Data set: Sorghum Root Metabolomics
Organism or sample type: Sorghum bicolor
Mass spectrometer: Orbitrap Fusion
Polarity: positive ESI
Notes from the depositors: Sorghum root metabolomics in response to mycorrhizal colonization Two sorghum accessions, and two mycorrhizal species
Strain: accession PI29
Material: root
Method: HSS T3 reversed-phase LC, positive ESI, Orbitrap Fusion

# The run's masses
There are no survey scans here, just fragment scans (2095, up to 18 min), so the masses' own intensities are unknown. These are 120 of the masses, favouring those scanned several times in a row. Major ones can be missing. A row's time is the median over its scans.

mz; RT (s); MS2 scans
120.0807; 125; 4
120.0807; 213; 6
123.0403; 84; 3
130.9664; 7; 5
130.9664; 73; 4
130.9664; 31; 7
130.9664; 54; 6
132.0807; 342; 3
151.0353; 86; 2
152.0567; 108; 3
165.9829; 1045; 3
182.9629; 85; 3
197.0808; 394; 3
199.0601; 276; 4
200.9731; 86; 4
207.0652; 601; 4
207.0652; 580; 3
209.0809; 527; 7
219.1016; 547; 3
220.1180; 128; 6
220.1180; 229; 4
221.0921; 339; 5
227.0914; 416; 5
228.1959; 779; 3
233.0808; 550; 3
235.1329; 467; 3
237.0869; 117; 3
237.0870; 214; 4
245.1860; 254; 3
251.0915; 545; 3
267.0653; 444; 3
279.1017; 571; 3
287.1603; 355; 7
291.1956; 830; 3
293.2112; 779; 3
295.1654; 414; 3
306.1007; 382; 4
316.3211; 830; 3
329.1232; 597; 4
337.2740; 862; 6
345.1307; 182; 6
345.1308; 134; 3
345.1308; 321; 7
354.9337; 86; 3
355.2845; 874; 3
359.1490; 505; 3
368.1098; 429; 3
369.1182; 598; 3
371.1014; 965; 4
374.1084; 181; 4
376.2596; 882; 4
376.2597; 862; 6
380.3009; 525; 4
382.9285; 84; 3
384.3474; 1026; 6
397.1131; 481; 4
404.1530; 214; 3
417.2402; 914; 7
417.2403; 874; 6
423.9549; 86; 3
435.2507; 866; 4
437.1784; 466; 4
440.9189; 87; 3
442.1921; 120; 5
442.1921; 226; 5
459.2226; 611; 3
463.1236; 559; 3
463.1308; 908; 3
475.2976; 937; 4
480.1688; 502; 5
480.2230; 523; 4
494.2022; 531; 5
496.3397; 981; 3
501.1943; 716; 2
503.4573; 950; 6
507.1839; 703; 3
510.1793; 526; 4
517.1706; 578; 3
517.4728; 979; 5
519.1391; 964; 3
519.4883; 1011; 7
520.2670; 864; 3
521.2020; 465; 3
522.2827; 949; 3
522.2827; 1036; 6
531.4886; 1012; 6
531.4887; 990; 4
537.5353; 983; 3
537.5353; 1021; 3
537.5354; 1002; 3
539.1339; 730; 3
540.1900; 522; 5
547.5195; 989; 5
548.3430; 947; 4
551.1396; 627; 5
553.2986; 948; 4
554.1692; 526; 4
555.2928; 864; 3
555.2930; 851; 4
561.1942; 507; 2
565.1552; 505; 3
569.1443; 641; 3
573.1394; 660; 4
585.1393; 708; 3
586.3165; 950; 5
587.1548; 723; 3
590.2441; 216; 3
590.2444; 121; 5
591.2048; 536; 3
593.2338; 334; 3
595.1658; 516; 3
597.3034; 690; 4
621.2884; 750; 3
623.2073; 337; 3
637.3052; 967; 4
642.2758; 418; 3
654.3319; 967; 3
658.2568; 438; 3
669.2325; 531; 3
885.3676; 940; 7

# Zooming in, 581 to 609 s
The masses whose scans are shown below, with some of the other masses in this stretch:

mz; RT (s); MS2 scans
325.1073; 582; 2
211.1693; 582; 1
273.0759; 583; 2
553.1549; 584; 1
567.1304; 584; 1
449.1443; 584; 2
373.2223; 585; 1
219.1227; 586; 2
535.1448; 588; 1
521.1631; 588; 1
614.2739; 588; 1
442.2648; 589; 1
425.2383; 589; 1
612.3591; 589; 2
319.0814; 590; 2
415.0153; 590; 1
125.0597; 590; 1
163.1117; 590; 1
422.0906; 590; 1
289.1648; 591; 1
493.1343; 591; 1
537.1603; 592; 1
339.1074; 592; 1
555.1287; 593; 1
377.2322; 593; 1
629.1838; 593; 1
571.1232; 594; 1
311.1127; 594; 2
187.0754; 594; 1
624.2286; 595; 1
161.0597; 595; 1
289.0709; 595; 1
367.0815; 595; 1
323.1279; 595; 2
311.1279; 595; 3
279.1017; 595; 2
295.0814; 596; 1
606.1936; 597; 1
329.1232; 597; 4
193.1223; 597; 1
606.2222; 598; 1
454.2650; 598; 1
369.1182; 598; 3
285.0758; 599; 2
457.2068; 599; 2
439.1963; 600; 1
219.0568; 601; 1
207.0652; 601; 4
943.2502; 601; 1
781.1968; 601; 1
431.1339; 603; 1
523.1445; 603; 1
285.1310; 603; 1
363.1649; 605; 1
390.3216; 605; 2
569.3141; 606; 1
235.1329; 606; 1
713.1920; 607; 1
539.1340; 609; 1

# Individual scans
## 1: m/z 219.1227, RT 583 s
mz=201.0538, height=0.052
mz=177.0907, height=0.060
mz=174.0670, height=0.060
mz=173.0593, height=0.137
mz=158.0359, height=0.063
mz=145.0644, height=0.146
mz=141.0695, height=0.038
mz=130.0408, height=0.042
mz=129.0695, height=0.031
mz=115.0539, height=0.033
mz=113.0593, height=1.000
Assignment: Ion C10H19O5+, likely [M+H]+ of C10H18O5; structure open.
Ranked candidates for C10H18O5 [M+H]+:
2-[2-(2-hydroxyethoxy)ethoxy]ethyl 2-methylprop-2-enoate, C=C(C)C(=O)OCCOCCOCCO 9%
O=C(OCCOCCOCCO)C1CC1 (in silico) 5%
other 86%
Assigned peaks:
m/z 113.0593 C6H9O2+

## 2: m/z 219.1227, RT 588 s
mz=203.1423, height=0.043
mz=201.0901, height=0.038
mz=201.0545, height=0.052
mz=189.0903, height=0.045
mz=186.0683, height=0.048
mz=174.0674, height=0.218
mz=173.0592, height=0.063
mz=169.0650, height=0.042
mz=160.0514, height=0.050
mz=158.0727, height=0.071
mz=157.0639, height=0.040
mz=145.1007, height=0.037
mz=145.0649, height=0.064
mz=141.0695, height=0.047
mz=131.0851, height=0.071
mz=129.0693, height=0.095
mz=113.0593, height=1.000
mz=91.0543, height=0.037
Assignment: Ion C10H19O5+, likely [M+H]+ of C10H18O5; structure open.
Ranked candidates for C10H18O5 [M+H]+:
2-[2-(2-hydroxyethoxy)ethoxy]ethyl 2-methylprop-2-enoate, C=C(C)C(=O)OCCOCCOCCO 9%
O=C(OCCOCCOCCO)C1CC1 (in silico) 5%
other 86%
Assigned peaks:
m/z 113.0593 C6H9O2+
m/z 129.0693 C10H9+

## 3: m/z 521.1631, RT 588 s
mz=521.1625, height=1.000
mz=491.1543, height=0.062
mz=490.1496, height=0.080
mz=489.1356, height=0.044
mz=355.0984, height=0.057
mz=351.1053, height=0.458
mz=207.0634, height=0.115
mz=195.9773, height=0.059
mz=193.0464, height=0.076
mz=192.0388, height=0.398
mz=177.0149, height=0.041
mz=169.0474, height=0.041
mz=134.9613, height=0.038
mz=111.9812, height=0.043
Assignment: Ion C23H30NaO12+, likely [M+Na]+ of C23H30O12; structure open. Class: Organooxygen compounds.
Assigned peaks:
m/z 169.0474 C6H10NaO4+
m/z 177.0149 C7H6NaO4+
m/z 192.0388 C8H9NaO4+•
m/z 193.0464 C8H10NaO4+
m/z 351.1053 C17H19O8+
m/z 355.0984 C14H20NaO9+
m/z 489.1356 C22H26NaO11+
m/z 521.1625 C23H30NaO12+ (precursor)

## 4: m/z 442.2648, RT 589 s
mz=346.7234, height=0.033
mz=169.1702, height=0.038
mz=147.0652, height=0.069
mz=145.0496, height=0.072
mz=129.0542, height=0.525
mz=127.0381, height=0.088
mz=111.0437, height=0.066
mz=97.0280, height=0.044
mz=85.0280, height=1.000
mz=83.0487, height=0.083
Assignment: Ion C19H40NO10+, likely [M+NH4]+ of C19H36O10; structure open. Class: Fatty Acyls.
Assigned peaks:
m/z 83.0487 C5H7O+
m/z 85.0280 C4H5O2+
m/z 97.0280 C5H5O2+
m/z 111.0437 C6H7O2+
m/z 127.0381 C6H7O3+
m/z 129.0542 C6H9O3+
m/z 145.0496 C6H9O4+
m/z 147.0652 C6H11O4+

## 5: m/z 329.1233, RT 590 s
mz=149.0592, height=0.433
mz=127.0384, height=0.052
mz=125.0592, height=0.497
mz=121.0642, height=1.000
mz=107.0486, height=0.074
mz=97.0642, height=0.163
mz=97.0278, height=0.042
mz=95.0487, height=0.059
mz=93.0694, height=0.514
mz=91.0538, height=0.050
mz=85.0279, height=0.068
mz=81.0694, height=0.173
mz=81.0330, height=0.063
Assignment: Ion formula C15H21O8+; adduct and structure open. Class: Prenol lipids.
Ranked candidates for C15H22O9 [M+H-H2O]+:
aucubin, OCC1=CC(O)C2C=COC(OC3OC(CO)C(O)C(O)C3O)C12 49%
other 51%
Assigned peaks:
m/z 81.0330 C5H5O+
m/z 81.0694 C6H9+
m/z 85.0279 C4H5O2+
m/z 91.0538 C7H7+
m/z 93.0694 C7H9+
m/z 95.0487 C6H7O+
m/z 97.0278 C5H5O2+
m/z 97.0642 C6H9O+
m/z 107.0486 C7H7O+
m/z 121.0642 C8H9O+
m/z 125.0592 C7H9O2+
m/z 127.0384 C6H7O3+
m/z 149.0592 C9H9O2+

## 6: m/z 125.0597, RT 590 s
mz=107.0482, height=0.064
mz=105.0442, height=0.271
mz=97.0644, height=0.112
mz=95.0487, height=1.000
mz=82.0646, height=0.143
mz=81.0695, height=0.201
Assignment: Ion C7H9O2+, likely [M+H]+ of C7H8O2; structure open.
Ranked candidates for C7H8O2 [M+H]+:
3-hydroxybenzyl alcohol, OCc1cccc(O)c1 22%
Gastrodigenin, OCc1ccc(O)cc1 10%
Salicyl alcohol, OCc1ccccc1O 7%
4,5-dihydrooxepine-4-carbaldehyde, O=CC1C=COC=CC1 4%
other 57%
Assigned peaks:
m/z 81.0695 C6H9+
m/z 95.0487 C6H7O+
m/z 97.0644 C6H9O+

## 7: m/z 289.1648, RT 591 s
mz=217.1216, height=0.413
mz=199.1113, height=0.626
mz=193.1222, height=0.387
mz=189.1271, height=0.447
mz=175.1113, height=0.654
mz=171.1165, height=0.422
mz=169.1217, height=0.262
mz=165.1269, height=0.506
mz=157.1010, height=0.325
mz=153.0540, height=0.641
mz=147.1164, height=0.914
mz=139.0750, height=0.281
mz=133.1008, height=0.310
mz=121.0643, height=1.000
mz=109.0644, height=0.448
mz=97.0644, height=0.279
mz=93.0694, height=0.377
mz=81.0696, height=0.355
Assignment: Ion C14H25O6+, likely [M+H]+ of C14H24O6; structure open.
Ranked candidates for C14H24O6 [M+H]+:
3,10-dihydroxy-4,9-dimethyldodec-6-enedioic acid, CC(CC=CCC(C)C(O)CC(=O)O)C(O)CC(=O)O 29%
other 71%
Assigned peaks:
m/z 81.0696 C6H9+
m/z 93.0694 C7H9+
m/z 97.0644 C6H9O+
m/z 109.0644 C7H9O+
m/z 121.0643 C8H9O+
m/z 133.1008 C10H13+
m/z 139.0750 C8H11O2+
m/z 147.1164 C11H15+
m/z 153.0540 C8H9O3+
m/z 157.1010 C12H13+
m/z 165.1269 C11H17O+
m/z 169.1217 C10H17O2+
m/z 171.1165 C13H15+
m/z 175.1113 C12H15O+
m/z 189.1271 C13H17O+
m/z 193.1222 C12H17O2+
m/z 199.1113 C14H15O+
m/z 217.1216 C14H17O2+

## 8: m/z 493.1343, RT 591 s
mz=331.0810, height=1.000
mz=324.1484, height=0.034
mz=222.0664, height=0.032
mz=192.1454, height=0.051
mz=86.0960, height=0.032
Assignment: Ion formula C23H25O12+; adduct and structure open. Class: Flavonoids.
Assigned peaks:
m/z 331.0810 C17H15O7+

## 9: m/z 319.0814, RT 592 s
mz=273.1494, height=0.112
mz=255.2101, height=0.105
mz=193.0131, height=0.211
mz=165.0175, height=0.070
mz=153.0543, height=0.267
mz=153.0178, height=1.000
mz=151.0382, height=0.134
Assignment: Ion C16H15O7+, likely [M+H]+ of C16H14O7; structure open.
Ranked candidates for C16H14O7 [M+H]+:
COC1(c2ccc(O)c(O)c2)CC(=O)c2c(O)cc(O)cc2O1 (in silico) 10%
COC1(O)C=CC(=C2CC(=O)c3c(O)cc(O)cc3O2)C=C1O 5%
COC1(c2ccc(O)cc2)Oc2cc(O)cc(O)c2C(=O)C1O (in silico) 4%
other 81%
Assigned peaks:
m/z 151.0382 C8H7O3+
m/z 153.0178 C7H5O4+
m/z 153.0543 C8H9O3+
m/z 165.0175 C8H5O4+
m/z 193.0131 C9H5O5+

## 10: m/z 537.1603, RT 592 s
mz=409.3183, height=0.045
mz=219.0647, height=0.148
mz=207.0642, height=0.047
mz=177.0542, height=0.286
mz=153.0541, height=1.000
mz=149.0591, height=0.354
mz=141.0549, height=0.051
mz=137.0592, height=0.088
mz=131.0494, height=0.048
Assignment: Ion C25H29O13+, likely [M+H]+ of C25H28O13; structure open.
Assigned peaks:
m/z 131.0494 C9H7O+
m/z 137.0592 C8H9O2+
m/z 141.0549 C7H9O3+
m/z 149.0591 C9H9O2+
m/z 153.0541 C8H9O3+
m/z 177.0542 C10H9O3+
m/z 207.0642 C11H11O4+
m/z 219.0647 C12H11O4+

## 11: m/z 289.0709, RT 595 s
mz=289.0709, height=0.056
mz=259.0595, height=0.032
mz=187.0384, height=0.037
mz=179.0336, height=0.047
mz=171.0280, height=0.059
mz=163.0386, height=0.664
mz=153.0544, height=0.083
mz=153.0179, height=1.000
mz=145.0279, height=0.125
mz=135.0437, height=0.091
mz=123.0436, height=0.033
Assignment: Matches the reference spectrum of Eriodictyol. Formula C15H12O6, ion [M+H]+, structure O=C1CC(c2ccc(O)c(O)c2)Oc2cc(O)cc(O)c21. Could also be O=C1c2cc(O)cc(O)c2OCC1c1ccc(O)c(O)c1. Belongs to Phenylpropanoids and polyketides / Flavonoids.
Assigned peaks:
m/z 123.0436 C7H7O2+
m/z 135.0437 C8H7O2+
m/z 145.0279 C9H5O2+
m/z 153.0179 C7H5O4+
m/z 163.0386 C9H7O3+
m/z 171.0280 C7H7O5+
m/z 179.0336 C9H7O4+
m/z 187.0384 C11H7O3+
m/z 289.0709 C15H13O6+ (precursor)

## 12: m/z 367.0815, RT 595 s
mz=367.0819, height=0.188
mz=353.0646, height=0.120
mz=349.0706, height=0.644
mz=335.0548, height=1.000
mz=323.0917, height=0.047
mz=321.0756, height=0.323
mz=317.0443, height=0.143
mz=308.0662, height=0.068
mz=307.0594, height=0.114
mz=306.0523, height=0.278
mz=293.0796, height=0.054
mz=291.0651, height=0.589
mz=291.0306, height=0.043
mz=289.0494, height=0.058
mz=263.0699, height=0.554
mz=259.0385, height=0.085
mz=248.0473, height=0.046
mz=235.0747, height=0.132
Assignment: Ion C20H15O7+, likely [M+H]+ of C20H14O7; structure open.
Assigned peaks:
m/z 235.0747 C16H11O2+
m/z 263.0699 C17H11O3+
m/z 291.0651 C18H11O4+
m/z 293.0796 C18H13O4+
m/z 307.0594 C18H11O5+
m/z 321.0756 C19H13O5+
m/z 335.0548 C19H11O6+
m/z 353.0646 C19H13O7+
m/z 367.0819 C20H15O7+ (precursor)

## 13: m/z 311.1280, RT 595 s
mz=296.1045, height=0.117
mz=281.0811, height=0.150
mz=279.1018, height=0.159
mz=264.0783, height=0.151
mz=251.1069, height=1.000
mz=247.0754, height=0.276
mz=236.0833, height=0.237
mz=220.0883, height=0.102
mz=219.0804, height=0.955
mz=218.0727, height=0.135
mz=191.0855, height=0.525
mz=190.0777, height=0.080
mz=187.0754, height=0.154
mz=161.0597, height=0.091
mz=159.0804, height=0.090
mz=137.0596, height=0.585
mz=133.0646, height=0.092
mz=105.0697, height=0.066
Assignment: Ion formula C19H19O4+; adduct and structure open.
Assigned peaks:
m/z 105.0697 C8H9+
m/z 133.0646 C9H9O+
m/z 137.0596 C8H9O2+
m/z 159.0804 C11H11O+
m/z 161.0597 C10H9O2+
m/z 187.0754 C12H11O2+
m/z 191.0855 C15H11+
m/z 218.0727 C16H10O+•
m/z 219.0804 C16H11O+
m/z 220.0883 C16H12O+•
m/z 236.0833 C16H12O2+•
m/z 247.0754 C17H11O2+

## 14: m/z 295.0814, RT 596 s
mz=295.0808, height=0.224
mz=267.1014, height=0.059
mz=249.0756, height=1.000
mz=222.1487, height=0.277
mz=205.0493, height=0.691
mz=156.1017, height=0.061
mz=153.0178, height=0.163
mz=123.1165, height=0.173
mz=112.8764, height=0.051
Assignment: Ion C14H15O7+, likely [M+H]+ of C14H14O7; structure open. Class: Benzopyrans.
Ranked candidates for C14H14O7 [M+H]+:
O=C(O)C(O)CCCc1cc(=O)c2c(O)cc(O)cc2o1 (in silico) 15%
other 85%
Assigned peaks:
m/z 153.0178 C7H5O4+
m/z 205.0493 C11H9O4+
m/z 249.0756 C13H13O5+
m/z 295.0808 C14H15O7+ (precursor)

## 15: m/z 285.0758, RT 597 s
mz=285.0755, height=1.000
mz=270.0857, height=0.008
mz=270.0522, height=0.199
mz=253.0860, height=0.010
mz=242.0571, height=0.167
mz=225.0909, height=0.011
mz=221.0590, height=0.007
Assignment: [M+H]+ of C16H12O5; a weak lead is Acacetin, COc1ccc(-c2cc(=O)c3c(O)cc(O)cc3o2)cc1 or something close to it.
Ranked candidates for C16H12O5 [M+H]+:
Acacetin, COc1ccc(-c2cc(=O)c3c(O)cc(O)cc3o2)cc1 21%
Genkwanin, COc1cc(O)c2c(=O)cc(-c3ccc(O)cc3)oc2c1 8%
other 71%
Assigned peaks:
m/z 242.0571 C14H10O4+•
m/z 270.0522 C15H10O5+•
m/z 285.0755 C16H13O5+ (precursor)

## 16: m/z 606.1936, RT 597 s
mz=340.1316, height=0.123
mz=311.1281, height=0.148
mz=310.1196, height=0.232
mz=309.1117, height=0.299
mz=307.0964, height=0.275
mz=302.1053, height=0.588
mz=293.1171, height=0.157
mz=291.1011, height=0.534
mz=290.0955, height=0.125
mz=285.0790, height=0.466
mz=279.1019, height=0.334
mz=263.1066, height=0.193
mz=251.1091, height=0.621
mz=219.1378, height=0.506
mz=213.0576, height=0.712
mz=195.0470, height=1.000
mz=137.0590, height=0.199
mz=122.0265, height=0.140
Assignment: Formula: undetermined. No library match.

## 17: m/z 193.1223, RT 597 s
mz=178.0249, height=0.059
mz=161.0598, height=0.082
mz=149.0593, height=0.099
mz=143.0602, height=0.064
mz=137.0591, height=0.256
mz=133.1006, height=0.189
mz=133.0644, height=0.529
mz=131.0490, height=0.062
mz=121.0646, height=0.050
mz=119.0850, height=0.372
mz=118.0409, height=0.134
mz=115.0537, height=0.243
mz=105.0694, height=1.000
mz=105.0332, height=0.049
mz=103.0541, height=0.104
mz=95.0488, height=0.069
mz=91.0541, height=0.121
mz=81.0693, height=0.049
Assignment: Ion formula probably C12H17O2+. The call may need more than this one scan.
Assigned peaks:
m/z 81.0693 C6H9+
m/z 91.0541 C7H7+
m/z 95.0488 C6H7O+
m/z 103.0541 C8H7+
m/z 105.0332 C7H5O+
m/z 105.0694 C8H9+
m/z 115.0537 C9H7+
m/z 118.0409 C8H6O+•
m/z 119.0850 C9H11+
m/z 121.0646 C8H9O+
m/z 131.0490 C9H7O+
m/z 133.0644 C9H9O+
m/z 133.1006 C10H13+
m/z 137.0591 C8H9O2+
m/z 149.0593 C9H9O2+

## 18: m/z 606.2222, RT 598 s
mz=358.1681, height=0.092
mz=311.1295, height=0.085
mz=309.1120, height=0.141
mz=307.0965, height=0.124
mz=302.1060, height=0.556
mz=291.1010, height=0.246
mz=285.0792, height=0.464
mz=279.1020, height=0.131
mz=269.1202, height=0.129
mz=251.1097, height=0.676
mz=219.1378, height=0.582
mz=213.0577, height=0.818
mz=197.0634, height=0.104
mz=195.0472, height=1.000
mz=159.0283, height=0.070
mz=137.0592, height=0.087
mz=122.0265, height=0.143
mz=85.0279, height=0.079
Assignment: Small ions: 159.0283 C6H7O5+, 137.0592 C8H9O2+, 85.0279 C4H5O2+. Formula: undetermined. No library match.

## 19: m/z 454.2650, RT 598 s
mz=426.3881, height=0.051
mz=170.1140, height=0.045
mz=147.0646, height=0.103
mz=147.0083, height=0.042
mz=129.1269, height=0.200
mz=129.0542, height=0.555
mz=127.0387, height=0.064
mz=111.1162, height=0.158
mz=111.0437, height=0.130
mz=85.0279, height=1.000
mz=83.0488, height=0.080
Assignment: Ion C20H40NO10+, likely [M+NH4]+ of C20H36O10; structure open. Class: Fatty Acyls.
Ranked candidates for C20H36O10 [M+NH4]+:
C=CC(CCCCC)OC1OC(COC2OC(C)C(O)C(O)C2O)C(O)C(O)C1O 19%
other 81%
Assigned peaks:
m/z 83.0488 C5H7O+
m/z 85.0279 C4H5O2+
m/z 111.0437 C6H7O2+
m/z 111.1162 C8H15+
m/z 127.0387 C6H7O3+
m/z 129.0542 C6H9O3+
m/z 129.1269 C8H17O+
m/z 147.0646 C6H11O4+

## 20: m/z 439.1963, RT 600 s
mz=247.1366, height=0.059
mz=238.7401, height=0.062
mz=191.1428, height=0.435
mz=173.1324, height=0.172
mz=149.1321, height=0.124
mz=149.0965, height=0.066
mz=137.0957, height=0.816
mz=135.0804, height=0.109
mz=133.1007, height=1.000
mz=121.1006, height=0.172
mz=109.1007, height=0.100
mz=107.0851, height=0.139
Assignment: Ion formula C22H31O9+; adduct and structure open.
Assigned peaks:
m/z 107.0851 C8H11+
m/z 109.1007 C8H13+
m/z 121.1006 C9H13+
m/z 133.1007 C10H13+
m/z 135.0804 C9H11O+
m/z 137.0957 C9H13O+
m/z 149.0965 C10H13O+
m/z 149.1321 C11H17+
m/z 173.1324 C13H17+
m/z 191.1428 C13H19O+

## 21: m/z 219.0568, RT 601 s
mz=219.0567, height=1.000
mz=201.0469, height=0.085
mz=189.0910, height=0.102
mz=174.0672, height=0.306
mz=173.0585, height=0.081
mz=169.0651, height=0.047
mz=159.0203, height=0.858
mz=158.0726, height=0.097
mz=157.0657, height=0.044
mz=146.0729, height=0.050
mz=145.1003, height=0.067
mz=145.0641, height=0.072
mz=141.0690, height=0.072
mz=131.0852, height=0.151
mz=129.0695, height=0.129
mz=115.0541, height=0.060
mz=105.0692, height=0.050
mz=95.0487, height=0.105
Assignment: Small ions: 141.0690 C11H9+, 131.0852 C10H11+, 129.0695 C10H9+, 115.0541 C9H7+, 105.0692 C8H9+. Formula: undetermined. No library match.

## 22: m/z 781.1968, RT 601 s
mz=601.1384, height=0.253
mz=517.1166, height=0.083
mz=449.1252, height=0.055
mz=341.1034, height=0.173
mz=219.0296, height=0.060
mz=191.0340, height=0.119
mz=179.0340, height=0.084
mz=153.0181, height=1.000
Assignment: Ion formula probably C38H37O18+.
Assigned peaks:
m/z 153.0181 C7H5O4+
m/z 179.0340 C9H7O4+
m/z 191.0340 C10H7O4+
m/z 517.1166 C21H25O15+
m/z 601.1384 C25H29O17+

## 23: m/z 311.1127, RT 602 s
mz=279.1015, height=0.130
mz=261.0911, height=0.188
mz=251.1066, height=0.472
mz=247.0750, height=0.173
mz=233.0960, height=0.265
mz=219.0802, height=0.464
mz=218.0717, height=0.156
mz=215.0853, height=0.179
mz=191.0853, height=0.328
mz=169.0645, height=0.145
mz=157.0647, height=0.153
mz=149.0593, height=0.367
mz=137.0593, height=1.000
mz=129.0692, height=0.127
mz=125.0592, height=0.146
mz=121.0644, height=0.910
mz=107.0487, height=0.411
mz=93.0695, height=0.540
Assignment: Ion formula probably C15H19O7+.
Assigned peaks:
m/z 93.0695 C7H9+
m/z 107.0487 C7H7O+
m/z 121.0644 C8H9O+
m/z 125.0592 C7H9O2+
m/z 129.0692 C10H9+
m/z 137.0593 C8H9O2+
m/z 149.0593 C9H9O2+
m/z 157.0647 C11H9O+
m/z 169.0645 C12H9O+

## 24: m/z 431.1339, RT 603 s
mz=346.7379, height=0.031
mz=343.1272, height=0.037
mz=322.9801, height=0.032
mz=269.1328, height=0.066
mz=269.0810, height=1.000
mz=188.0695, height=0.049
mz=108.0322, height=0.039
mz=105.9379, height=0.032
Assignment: Ion formula probably C22H23O9+.

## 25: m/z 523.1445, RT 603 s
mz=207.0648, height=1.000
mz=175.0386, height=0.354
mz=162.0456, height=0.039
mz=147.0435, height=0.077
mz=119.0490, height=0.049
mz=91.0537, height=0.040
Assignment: Ion formula C24H27O13+; adduct and structure open. Class: Organooxygen compounds.
Assigned peaks:
m/z 91.0537 C7H7+
m/z 119.0490 C8H7O+
m/z 147.0435 C9H7O2+
m/z 175.0386 C10H7O3+
m/z 207.0648 C11H11O4+

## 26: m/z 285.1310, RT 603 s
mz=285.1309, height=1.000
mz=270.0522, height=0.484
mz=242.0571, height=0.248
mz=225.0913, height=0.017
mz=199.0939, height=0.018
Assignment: Ion formula C12H22NaO6+; adduct and structure open. This ion alone may not settle the call.

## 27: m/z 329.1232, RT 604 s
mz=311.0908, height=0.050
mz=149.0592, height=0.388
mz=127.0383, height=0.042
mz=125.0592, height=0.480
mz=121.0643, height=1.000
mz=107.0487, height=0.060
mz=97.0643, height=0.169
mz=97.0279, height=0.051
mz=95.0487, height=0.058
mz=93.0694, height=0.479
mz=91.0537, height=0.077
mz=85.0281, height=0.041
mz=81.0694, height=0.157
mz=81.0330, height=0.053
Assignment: Ion formula C15H21O8+; adduct and structure open.
Ranked candidates for C15H22O9 [M+H-H2O]+:
aucubin, OCC1=CC(O)C2C=COC(OC3OC(CO)C(O)C(O)C3O)C12 49%
other 51%
Assigned peaks:
m/z 81.0330 C5H5O+
m/z 81.0694 C6H9+
m/z 85.0281 C4H5O2+
m/z 91.0537 C7H7+
m/z 93.0694 C7H9+
m/z 95.0487 C6H7O+
m/z 97.0279 C5H5O2+
m/z 97.0643 C6H9O+
m/z 107.0487 C7H7O+
m/z 121.0643 C8H9O+
m/z 125.0592 C7H9O2+
m/z 127.0383 C6H7O3+
m/z 149.0592 C9H9O2+

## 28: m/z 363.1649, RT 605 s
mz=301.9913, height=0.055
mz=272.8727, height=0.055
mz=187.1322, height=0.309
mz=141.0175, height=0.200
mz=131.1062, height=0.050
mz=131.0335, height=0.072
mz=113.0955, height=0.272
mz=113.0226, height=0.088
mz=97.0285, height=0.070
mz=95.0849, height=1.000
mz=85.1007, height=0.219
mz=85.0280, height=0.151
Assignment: Ion formula C16H27O9+; adduct and structure open.
Assigned peaks:
m/z 85.0280 C4H5O2+
m/z 85.1007 C6H13+
m/z 95.0849 C7H11+
m/z 97.0285 C5H5O2+
m/z 113.0226 C5H5O3+
m/z 113.0955 C7H13O+
m/z 131.0335 C5H7O4+
m/z 131.1062 C7H15O2+
m/z 141.0175 C6H5O4+
m/z 187.1322 C10H19O3+

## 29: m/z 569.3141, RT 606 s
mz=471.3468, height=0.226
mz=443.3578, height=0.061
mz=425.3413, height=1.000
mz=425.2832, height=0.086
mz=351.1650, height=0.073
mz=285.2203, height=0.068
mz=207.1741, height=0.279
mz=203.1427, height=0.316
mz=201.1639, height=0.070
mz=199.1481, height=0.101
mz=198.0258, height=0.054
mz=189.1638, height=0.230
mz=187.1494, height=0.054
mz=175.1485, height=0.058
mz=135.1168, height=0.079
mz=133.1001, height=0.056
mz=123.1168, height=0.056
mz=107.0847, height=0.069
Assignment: Ion C30H49O8S+, likely [M+H]+ of C30H48O8S; structure open.

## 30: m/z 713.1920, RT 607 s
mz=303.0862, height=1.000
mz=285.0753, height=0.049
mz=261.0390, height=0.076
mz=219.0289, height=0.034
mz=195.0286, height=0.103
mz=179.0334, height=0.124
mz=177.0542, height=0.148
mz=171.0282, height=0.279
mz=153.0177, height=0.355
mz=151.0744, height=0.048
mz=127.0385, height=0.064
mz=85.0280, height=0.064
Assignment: Ion formula C31H37O19+; adduct and structure open. Class: Flavonoids.
Assigned peaks:
m/z 85.0280 C4H5O2+
m/z 127.0385 C6H7O3+
m/z 151.0744 C9H11O2+
m/z 153.0177 C7H5O4+
m/z 171.0282 C7H7O5+
m/z 177.0542 C10H9O3+
m/z 179.0334 C9H7O4+
m/z 195.0286 C9H7O5+
m/z 261.0390 C13H9O6+
m/z 285.0753 C16H13O5+
m/z 303.0862 C16H15O6+

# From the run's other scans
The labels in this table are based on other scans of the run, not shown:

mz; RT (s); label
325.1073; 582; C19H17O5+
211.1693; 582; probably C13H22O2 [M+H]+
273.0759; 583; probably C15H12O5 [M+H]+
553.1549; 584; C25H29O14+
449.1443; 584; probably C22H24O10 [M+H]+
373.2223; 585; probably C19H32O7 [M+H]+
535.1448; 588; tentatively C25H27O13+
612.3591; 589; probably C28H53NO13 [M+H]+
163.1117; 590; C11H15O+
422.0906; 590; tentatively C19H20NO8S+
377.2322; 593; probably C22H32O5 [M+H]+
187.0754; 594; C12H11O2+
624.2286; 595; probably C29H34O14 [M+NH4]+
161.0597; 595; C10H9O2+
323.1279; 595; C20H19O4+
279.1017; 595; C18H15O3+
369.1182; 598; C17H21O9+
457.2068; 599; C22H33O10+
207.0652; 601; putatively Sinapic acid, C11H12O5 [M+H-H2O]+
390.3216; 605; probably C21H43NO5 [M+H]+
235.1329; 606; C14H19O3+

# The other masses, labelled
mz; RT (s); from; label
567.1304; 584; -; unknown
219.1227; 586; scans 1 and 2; probably C10H18O5 [M+H]+
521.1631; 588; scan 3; probably C23H30O12 [M+Na]+
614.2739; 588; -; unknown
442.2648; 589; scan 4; probably C19H36O10 [M+NH4]+
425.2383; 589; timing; probably [M+H]+ of the molecule that gives 442.2648 (C19H36O10)
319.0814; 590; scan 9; probably C16H14O7 [M+H]+
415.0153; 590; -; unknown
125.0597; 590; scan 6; probably C7H8O2 [M+H]+
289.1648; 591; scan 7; probably C14H24O6 [M+H]+
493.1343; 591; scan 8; C23H25O12+
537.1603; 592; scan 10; probably C25H28O13 [M+H]+
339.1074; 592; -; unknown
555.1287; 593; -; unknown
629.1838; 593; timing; probably [M+Na]+ of the molecule that gives 624.2286 (C29H34O14)
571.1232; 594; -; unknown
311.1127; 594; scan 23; tentatively C15H19O7+
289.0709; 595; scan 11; putatively Eriodictyol or an isomer, C15H12O6 [M+H]+
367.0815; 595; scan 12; probably C20H14O7 [M+H]+
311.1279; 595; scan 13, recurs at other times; C19H19O4+ (perhaps background, or a peak's tail)
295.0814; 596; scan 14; probably C14H14O7 [M+H]+
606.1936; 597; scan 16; unknown
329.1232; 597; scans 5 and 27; C15H21O8+
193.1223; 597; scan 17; tentatively C12H17O2+
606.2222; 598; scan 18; unknown
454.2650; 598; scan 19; probably C20H36O10 [M+NH4]+
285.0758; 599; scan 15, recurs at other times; tentatively Acacetin or an isomer, C16H12O5 [M+H]+ (perhaps background, or a peak's tail)
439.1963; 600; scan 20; C22H31O9+
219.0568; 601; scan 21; unknown
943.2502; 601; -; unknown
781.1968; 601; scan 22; tentatively C38H37O18+
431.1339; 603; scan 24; tentatively C22H23O9+
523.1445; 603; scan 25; C24H27O13+
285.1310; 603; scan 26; probably C12H22NaO6+
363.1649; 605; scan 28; C16H27O9+
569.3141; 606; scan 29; probably C30H48O8S [M+H]+
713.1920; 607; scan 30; C31H37O19+
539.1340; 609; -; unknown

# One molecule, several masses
- At 589 s, 2 masses probably come from one molecule, C19H36O10: 442.2648 [M+NH4]+ and 425.2383 [M+H]+.
- At 595 s, 2 masses probably come from one molecule, C29H34O14: 624.2286 [M+NH4]+ and 629.1838 [M+Na]+.